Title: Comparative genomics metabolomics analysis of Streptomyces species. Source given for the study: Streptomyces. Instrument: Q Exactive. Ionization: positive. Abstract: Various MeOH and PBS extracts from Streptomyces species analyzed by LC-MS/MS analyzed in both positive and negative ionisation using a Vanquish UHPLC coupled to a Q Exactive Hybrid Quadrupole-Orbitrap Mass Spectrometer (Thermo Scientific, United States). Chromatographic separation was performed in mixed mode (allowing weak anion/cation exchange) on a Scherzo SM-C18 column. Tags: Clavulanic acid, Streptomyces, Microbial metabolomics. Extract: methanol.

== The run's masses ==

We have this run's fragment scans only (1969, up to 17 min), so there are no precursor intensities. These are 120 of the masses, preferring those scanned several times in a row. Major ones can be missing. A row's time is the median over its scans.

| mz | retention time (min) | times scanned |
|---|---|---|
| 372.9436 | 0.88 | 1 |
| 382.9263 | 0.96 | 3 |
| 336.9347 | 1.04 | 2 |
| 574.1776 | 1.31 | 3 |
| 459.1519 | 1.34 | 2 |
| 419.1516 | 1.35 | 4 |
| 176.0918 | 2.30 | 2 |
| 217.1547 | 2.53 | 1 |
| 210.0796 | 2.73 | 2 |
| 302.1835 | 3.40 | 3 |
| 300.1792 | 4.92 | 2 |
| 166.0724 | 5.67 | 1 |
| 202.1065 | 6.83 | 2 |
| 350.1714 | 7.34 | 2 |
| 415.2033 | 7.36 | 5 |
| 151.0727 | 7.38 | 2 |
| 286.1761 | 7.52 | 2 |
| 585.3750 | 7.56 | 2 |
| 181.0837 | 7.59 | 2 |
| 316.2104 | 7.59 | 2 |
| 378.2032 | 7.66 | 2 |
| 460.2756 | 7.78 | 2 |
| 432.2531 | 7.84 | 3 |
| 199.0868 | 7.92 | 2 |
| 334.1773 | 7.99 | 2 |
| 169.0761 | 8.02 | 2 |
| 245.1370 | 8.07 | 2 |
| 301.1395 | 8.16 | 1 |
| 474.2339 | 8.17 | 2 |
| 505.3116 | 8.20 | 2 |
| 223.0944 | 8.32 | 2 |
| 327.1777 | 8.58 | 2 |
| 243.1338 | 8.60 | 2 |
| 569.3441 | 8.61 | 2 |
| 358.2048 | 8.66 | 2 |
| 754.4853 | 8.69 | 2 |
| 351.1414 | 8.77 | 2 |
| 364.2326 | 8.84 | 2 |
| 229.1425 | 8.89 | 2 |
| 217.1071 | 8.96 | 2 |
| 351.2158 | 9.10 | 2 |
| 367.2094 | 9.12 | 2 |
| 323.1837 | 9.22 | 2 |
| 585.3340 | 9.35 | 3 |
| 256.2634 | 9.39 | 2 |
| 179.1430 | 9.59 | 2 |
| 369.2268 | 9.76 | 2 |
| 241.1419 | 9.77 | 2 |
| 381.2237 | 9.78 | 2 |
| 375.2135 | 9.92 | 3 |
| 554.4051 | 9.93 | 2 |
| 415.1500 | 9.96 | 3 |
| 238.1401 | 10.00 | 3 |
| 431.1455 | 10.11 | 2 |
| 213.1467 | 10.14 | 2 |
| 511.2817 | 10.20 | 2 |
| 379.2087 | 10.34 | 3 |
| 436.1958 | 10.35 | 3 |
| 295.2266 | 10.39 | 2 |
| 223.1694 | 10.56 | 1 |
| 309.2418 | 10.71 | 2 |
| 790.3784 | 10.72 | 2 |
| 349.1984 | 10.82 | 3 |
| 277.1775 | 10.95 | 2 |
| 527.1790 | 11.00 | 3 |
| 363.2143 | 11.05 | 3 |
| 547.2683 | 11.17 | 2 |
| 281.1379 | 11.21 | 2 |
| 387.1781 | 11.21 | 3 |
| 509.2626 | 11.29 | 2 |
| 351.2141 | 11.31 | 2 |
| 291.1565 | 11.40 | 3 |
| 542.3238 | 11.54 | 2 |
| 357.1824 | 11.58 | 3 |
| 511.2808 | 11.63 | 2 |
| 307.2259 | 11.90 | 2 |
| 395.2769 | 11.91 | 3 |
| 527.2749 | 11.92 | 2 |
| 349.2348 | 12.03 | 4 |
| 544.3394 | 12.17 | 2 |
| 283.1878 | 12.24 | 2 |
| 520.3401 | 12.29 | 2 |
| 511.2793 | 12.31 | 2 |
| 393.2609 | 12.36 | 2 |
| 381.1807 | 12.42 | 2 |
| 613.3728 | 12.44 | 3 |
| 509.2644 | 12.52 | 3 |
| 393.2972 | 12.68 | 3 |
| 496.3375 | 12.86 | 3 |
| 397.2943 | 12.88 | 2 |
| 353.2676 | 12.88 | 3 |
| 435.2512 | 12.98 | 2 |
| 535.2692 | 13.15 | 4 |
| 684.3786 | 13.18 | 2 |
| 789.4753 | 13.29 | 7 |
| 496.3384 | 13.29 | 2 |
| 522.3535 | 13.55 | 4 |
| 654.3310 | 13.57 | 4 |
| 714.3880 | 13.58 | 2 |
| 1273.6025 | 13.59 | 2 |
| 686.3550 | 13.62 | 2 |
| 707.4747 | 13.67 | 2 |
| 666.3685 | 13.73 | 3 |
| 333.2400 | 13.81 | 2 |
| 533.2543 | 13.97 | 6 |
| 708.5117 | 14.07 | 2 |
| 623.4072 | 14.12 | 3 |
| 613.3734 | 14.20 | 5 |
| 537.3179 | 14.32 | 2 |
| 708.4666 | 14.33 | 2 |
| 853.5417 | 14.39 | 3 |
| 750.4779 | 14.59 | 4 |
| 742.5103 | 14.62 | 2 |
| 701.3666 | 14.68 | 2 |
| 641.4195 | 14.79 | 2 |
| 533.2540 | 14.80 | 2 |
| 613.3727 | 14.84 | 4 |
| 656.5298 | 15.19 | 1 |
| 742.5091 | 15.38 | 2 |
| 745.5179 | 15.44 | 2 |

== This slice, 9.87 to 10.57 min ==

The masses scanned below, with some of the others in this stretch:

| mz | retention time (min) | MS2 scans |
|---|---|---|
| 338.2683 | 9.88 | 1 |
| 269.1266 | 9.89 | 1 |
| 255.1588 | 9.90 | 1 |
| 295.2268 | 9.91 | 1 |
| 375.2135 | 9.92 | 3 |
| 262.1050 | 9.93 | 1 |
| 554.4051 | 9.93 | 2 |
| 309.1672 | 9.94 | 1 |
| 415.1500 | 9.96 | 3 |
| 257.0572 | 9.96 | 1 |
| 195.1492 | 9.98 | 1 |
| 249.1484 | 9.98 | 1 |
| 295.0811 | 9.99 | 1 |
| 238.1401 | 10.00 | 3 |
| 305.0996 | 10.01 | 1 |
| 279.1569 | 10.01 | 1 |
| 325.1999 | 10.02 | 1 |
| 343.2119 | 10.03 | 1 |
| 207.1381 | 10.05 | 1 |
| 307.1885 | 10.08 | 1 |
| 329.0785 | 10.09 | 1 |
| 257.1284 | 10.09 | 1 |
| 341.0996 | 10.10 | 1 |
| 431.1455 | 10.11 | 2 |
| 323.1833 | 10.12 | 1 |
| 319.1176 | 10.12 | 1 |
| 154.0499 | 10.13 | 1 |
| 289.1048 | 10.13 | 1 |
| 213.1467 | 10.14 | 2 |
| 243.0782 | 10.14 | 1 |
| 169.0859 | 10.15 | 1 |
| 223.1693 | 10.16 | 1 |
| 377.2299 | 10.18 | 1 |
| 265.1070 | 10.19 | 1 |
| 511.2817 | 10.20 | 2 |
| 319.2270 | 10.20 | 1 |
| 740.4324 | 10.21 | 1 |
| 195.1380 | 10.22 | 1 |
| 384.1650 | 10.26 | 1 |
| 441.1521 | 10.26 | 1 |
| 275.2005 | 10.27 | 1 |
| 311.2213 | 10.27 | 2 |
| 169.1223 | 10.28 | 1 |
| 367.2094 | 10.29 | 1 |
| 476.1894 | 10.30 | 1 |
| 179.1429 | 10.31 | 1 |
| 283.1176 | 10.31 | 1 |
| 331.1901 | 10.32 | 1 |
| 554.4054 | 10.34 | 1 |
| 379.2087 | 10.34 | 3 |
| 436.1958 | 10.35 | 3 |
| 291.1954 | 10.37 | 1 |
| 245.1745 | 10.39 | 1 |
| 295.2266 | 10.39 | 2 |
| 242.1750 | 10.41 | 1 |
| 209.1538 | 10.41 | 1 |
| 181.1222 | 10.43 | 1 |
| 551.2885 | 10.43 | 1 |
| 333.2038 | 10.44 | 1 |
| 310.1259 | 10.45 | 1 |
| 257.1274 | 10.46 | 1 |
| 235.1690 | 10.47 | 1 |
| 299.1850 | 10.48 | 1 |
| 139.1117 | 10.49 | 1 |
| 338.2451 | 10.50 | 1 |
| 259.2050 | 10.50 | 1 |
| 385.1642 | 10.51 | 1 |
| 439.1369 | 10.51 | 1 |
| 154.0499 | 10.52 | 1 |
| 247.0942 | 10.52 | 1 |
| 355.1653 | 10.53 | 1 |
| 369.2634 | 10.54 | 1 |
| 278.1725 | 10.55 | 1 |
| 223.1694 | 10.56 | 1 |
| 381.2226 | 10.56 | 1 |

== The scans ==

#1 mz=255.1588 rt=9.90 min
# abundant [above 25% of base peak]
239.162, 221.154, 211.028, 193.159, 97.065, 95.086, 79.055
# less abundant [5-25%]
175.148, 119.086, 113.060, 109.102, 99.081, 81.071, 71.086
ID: Assigned product ions: 193.159 C13H21O+, 97.065 C6H9O+, 95.086 C7H11+, 79.055 C6H7+. The ion is C14H23O4+.

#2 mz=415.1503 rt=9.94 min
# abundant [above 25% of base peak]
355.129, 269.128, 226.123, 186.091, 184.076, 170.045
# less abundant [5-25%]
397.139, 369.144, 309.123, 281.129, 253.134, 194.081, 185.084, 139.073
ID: Fragments: 355.129 C19H19N2O5+, 226.123 C15H16NO+, 184.076 C12H10NO+. Formula only (level 4): C21H22N2O7, [M+H]+.

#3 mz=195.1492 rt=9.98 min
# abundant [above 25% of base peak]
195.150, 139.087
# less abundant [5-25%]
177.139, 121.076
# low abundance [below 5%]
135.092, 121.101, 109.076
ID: The ion is C11H19N2O+.

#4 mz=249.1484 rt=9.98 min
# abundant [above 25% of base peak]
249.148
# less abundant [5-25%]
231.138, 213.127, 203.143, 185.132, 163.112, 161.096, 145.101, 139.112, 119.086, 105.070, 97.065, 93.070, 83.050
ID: C15H21O3+; most likely C15H20O3 as [M+H]+. No structure assigned.

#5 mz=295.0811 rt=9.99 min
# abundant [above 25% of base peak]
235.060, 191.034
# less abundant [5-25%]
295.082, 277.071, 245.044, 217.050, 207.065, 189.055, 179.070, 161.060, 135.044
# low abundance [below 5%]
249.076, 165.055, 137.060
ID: C14H15O7+; most likely C14H14O7 as [M+H]+. No structure assigned.
Ranked candidates for C14H14O7 [M+H]+:
- Mucorisocoumarin C, COC(=O)C(O)Cc1cc2cc(OC)cc(O)c2c(=O)o1 (0.44)
- something else (0.56)

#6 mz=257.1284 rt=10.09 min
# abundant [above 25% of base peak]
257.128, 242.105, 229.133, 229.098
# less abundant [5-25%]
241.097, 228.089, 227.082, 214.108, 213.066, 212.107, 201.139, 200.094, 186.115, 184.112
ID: The ion is C15H17N2O2+.

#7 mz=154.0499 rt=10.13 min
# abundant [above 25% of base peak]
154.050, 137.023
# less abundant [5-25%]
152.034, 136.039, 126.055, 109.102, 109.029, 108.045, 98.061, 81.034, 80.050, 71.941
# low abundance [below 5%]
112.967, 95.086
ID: C7H8NO3+; most likely C7H7NO3 as [M+H]+. No structure assigned.

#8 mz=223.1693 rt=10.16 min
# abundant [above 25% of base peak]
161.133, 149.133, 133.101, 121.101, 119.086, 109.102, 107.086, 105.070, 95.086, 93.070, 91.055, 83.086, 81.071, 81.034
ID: C14H23O2+; most likely C14H22O2 as [M+H]+. No structure assigned.

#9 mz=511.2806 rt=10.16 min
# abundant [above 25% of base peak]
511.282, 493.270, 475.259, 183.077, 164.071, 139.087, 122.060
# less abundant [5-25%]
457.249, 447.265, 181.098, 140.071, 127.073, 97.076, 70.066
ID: Assigned product ions: 493.270 C29H37N2O5+, 475.259 C29H35N2O4+, 183.077 C8H11N2O3+, 164.071 C9H10NO2+, 139.087 C7H11N2O+, 122.060 C7H8NO+. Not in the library, but it fragments like a known compound (CC(=O)C1C(C)CC2C1C=CC1C3CC=CC(=O)NCCCc4[nH]c(O)c(c4O)C(=O)C=CC3CC12) offset by +18.0106 = +H2O. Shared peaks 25, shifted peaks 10. That gives C29H39N2O6+. Most simply water added: a hydrated form, or a less dehydrated ion of the same compound, position undetermined. Treat the relationship as a lead only.

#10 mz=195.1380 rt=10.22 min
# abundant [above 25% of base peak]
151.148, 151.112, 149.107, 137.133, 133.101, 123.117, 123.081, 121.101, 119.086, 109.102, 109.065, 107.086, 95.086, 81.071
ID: The ion is C12H19O2+.

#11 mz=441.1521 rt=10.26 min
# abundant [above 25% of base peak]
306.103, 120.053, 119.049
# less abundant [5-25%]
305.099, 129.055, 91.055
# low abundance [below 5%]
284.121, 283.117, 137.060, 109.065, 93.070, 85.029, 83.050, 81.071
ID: Fragments: 305.099 C14H18NaO6+, 119.049 C8H7O+. C22H26NaO8+; most likely C22H26O8 as [M+Na]+. No structure assigned. Likely class: Benzene and substituted derivatives.

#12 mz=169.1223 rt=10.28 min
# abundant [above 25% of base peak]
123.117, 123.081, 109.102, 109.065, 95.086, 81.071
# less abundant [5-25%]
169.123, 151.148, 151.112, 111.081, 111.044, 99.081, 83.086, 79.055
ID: The ion is C10H17O2+.

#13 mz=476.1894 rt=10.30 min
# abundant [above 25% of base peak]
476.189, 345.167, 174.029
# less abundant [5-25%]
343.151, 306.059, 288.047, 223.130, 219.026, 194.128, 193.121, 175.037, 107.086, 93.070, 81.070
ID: Peaks explained: 345.167 C18H26NaO5+, 193.121 C10H18NaO2+. C22H31NNaO9+; most likely C22H31NO9 as [M+Na]+. No structure assigned.

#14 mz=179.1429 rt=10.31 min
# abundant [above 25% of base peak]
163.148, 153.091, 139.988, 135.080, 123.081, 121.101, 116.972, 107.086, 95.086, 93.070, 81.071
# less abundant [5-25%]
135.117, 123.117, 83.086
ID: Mass differences fit C4H8 to 123.081. The ion is C12H19O+.

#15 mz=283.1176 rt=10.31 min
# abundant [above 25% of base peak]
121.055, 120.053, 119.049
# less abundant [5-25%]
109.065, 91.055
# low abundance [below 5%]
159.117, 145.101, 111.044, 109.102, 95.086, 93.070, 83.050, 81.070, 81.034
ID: C14H19O6+; most likely C14H18O6 as [M+H]+. No structure assigned.

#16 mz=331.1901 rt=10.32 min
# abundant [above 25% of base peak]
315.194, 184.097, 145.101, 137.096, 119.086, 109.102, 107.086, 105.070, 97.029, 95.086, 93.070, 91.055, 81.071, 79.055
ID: The ion is C20H27O4+.

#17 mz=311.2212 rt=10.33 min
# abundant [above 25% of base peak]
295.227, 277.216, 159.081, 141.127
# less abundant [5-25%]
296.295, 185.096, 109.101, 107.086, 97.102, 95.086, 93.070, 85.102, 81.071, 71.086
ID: The ion is C18H31O4+.

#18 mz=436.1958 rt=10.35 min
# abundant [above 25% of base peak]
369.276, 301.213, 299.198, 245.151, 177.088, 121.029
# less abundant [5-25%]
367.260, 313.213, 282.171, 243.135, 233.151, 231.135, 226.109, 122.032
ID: The ion is C22H30NO8+. This scan alone may not settle the call. Much of the strong signal is not assigned to this ion.

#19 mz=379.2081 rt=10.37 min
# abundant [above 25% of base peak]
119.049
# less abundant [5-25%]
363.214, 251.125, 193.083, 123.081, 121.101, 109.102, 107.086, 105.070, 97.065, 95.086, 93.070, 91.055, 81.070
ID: Low-mass fragments fit 105.070 C8H9+, 95.086 C7H11+, 93.070 C7H9+, 91.055 C7H7+, 81.070 C6H9+. Possible markers: 91.055 (benzyl or tropylium). Ranked ion formulas (unconfirmed): C17H35N2O3S2+ 0.25.

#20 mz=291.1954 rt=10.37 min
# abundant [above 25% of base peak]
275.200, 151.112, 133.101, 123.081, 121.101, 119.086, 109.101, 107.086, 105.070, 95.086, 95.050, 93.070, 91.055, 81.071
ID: Assigned ions: 151.112 C10H15O+, 95.086 C7H11+, 81.071 C6H9+. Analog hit: FA 18:2;O3 | [M+H-2H2O]+ | delta -2.0157 | -H2. 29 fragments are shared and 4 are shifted. Ion formula C18H27O3+. Treat the relationship as a lead only.

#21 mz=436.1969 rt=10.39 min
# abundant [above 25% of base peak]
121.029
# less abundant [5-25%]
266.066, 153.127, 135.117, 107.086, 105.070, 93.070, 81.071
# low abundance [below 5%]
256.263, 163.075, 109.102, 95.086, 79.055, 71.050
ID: The ion is C22H30NO8+.

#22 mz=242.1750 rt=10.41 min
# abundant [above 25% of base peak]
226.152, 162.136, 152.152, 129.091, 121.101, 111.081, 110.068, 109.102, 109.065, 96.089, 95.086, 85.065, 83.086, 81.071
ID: C13H24NO3+; most likely C13H20O3 as [M+NH4]+. No structure assigned.

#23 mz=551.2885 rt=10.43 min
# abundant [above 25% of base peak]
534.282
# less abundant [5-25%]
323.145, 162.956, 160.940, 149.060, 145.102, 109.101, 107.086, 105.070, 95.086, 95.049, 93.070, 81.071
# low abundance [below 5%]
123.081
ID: Low-mass fragments fit 109.101 C8H13+, 105.070 C8H9+, 95.086 C7H11+, 93.070 C7H9+, 81.071 C6H9+.

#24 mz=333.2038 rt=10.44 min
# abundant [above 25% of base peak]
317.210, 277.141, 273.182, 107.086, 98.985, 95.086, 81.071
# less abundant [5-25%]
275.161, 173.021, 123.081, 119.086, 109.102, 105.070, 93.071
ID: The ion is C18H30NaO4+. Another ion of the same compound would help confirm this.

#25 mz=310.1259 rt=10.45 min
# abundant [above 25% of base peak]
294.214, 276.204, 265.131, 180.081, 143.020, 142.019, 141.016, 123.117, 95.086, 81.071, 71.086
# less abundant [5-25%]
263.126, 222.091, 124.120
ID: Low-mass fragments fit 123.117 C9H15+, 95.086 C7H11+, 81.071 C6H9+.

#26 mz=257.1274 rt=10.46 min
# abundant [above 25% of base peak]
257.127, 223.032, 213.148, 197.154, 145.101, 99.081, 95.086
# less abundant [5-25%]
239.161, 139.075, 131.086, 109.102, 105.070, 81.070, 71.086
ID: Low-mass fragments fit 145.101 C11H13+, 109.102 C8H13+, 99.081 C6H11O+, 95.086 C7H11+, 81.070 C6H9+.

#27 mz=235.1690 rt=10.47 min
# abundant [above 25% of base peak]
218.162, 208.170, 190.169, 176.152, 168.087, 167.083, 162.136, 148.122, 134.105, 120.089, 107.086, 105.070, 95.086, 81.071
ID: Low-mass fragments fit 107.086 C8H11+, 105.070 C8H9+, 95.086 C7H11+, 81.071 C6H9+.

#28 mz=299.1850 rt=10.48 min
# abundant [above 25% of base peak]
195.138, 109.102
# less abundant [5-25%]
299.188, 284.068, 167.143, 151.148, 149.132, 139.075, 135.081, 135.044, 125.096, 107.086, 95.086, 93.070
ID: Mass differences fit C5H8O4 to 167.143. Ion formula probably C16H27O5+. This scan alone may not settle the call.

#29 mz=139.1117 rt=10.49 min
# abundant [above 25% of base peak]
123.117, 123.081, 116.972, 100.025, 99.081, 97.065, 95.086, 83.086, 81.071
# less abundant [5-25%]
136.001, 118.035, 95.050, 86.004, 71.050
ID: The ion is C9H15O+.

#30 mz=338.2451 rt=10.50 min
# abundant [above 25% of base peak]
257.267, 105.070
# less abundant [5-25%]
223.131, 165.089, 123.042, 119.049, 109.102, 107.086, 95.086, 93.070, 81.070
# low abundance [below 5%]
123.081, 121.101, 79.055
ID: Low-mass fragments fit 109.102 C8H13+, 105.070 C8H9+, 95.086 C7H11+, 93.070 C7H9+, 81.070 C6H9+.

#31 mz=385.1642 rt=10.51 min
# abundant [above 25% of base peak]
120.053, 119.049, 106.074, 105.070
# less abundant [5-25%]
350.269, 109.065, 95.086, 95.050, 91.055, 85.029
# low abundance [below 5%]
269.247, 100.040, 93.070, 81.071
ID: Assigned ions: 119.049 C8H7O+, 105.070 C8H9+, 85.029 C4H5O2+. C22H25O6+; most likely C22H24O6 as [M+H]+. No structure assigned.

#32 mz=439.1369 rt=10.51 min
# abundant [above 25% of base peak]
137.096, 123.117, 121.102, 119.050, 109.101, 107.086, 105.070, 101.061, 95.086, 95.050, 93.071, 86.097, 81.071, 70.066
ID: Low-mass fragments fit 121.102 C9H13+, 109.101 C8H13+, 105.070 C8H9+, 95.086 C7H11+, 81.071 C6H9+.

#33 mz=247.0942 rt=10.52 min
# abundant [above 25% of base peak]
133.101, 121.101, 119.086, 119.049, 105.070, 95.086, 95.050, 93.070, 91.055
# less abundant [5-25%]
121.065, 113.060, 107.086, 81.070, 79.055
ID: Ion formula probably C12H16NaO4+. Another ion of the same compound would help confirm this.

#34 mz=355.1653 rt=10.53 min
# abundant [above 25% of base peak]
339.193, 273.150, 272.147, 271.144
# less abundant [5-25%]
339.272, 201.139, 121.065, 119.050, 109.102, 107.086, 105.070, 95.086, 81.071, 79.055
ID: Ion formula probably C20H23N2O4+. Another ion of the same compound would help confirm this.

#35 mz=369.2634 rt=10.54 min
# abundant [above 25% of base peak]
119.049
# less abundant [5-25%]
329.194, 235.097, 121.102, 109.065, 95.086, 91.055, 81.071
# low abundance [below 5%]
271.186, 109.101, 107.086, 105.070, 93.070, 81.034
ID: Fragment formulas: 119.049 C8H7O+, 95.086 C7H11+, 91.055 C7H7+. Ion formula probably C21H37O5+.

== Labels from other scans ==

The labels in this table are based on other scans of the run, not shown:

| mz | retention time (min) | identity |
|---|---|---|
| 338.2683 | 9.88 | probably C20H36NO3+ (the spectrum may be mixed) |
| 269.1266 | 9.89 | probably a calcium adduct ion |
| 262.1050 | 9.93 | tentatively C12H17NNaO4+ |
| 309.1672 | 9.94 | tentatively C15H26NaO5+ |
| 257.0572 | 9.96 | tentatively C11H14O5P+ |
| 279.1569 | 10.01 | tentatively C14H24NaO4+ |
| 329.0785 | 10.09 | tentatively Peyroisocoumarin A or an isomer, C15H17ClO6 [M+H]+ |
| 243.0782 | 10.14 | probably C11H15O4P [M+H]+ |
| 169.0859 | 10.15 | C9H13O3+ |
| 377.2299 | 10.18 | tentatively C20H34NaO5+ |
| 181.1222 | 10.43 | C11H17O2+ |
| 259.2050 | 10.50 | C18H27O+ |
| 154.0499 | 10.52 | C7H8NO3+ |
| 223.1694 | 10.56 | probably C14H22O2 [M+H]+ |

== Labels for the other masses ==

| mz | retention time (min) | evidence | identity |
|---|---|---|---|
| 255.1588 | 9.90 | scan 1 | C14H23O4+ |
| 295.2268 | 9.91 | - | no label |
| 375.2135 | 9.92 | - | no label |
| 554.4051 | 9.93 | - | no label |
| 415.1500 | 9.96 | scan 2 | probably C21H22N2O7 [M+H]+ |
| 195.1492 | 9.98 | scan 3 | C11H19N2O+ |
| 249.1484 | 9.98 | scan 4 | probably C15H20O3 [M+H]+ |
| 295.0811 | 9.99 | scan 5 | probably C14H14O7 [M+H]+ |
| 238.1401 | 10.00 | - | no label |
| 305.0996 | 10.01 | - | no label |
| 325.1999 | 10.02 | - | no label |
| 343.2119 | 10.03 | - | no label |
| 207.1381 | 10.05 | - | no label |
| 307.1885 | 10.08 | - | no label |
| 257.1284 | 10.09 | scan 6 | C15H17N2O2+ |
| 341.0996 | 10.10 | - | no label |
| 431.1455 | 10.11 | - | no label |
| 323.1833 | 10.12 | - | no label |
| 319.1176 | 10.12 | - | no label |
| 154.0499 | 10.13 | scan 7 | probably C7H7NO3 [M+H]+ |
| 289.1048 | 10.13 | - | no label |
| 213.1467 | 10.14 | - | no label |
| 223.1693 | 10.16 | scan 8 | probably C14H22O2 [M+H]+ |
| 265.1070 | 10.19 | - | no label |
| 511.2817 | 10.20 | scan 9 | C29H39N2O6+ |
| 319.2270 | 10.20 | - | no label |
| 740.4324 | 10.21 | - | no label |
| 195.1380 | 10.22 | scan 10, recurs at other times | C12H19O2+ (perhaps background, or a peak's tail) |
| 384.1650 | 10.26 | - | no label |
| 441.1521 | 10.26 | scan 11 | probably C22H26O8 [M+Na]+ |
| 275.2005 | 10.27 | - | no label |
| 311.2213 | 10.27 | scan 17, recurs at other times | C18H31O4+ (perhaps background, or a peak's tail) |
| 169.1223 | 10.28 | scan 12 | C10H17O2+ |
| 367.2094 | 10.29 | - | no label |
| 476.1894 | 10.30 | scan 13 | probably C22H31NO9 [M+Na]+ |
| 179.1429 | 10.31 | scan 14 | C12H19O+ |
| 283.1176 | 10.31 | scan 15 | probably C14H18O6 [M+H]+ |
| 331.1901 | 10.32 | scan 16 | C20H27O4+ |
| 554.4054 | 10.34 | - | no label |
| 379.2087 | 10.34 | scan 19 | no label |
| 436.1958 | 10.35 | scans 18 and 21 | probably C22H30NO8+ (the spectrum may be mixed) |
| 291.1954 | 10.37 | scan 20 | C18H27O3+ |
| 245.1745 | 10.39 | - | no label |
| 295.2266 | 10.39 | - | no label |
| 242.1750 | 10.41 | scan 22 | probably C13H20O3 [M+NH4]+ |
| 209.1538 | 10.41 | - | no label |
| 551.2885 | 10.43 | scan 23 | no label |
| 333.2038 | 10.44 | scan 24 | probably C18H30NaO4+ |
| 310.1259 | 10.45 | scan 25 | no label |
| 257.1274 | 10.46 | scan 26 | no label |
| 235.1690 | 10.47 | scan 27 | no label |
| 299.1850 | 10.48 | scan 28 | tentatively C16H27O5+ |
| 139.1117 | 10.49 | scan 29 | C9H15O+ |
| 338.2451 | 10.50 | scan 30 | no label |
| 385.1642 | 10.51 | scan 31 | probably C22H24O6 [M+H]+ |
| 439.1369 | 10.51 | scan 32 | no label |
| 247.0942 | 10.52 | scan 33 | tentatively C12H16NaO4+ |
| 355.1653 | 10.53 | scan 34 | tentatively C20H23N2O4+ |
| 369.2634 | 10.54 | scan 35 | tentatively C21H37O5+ |
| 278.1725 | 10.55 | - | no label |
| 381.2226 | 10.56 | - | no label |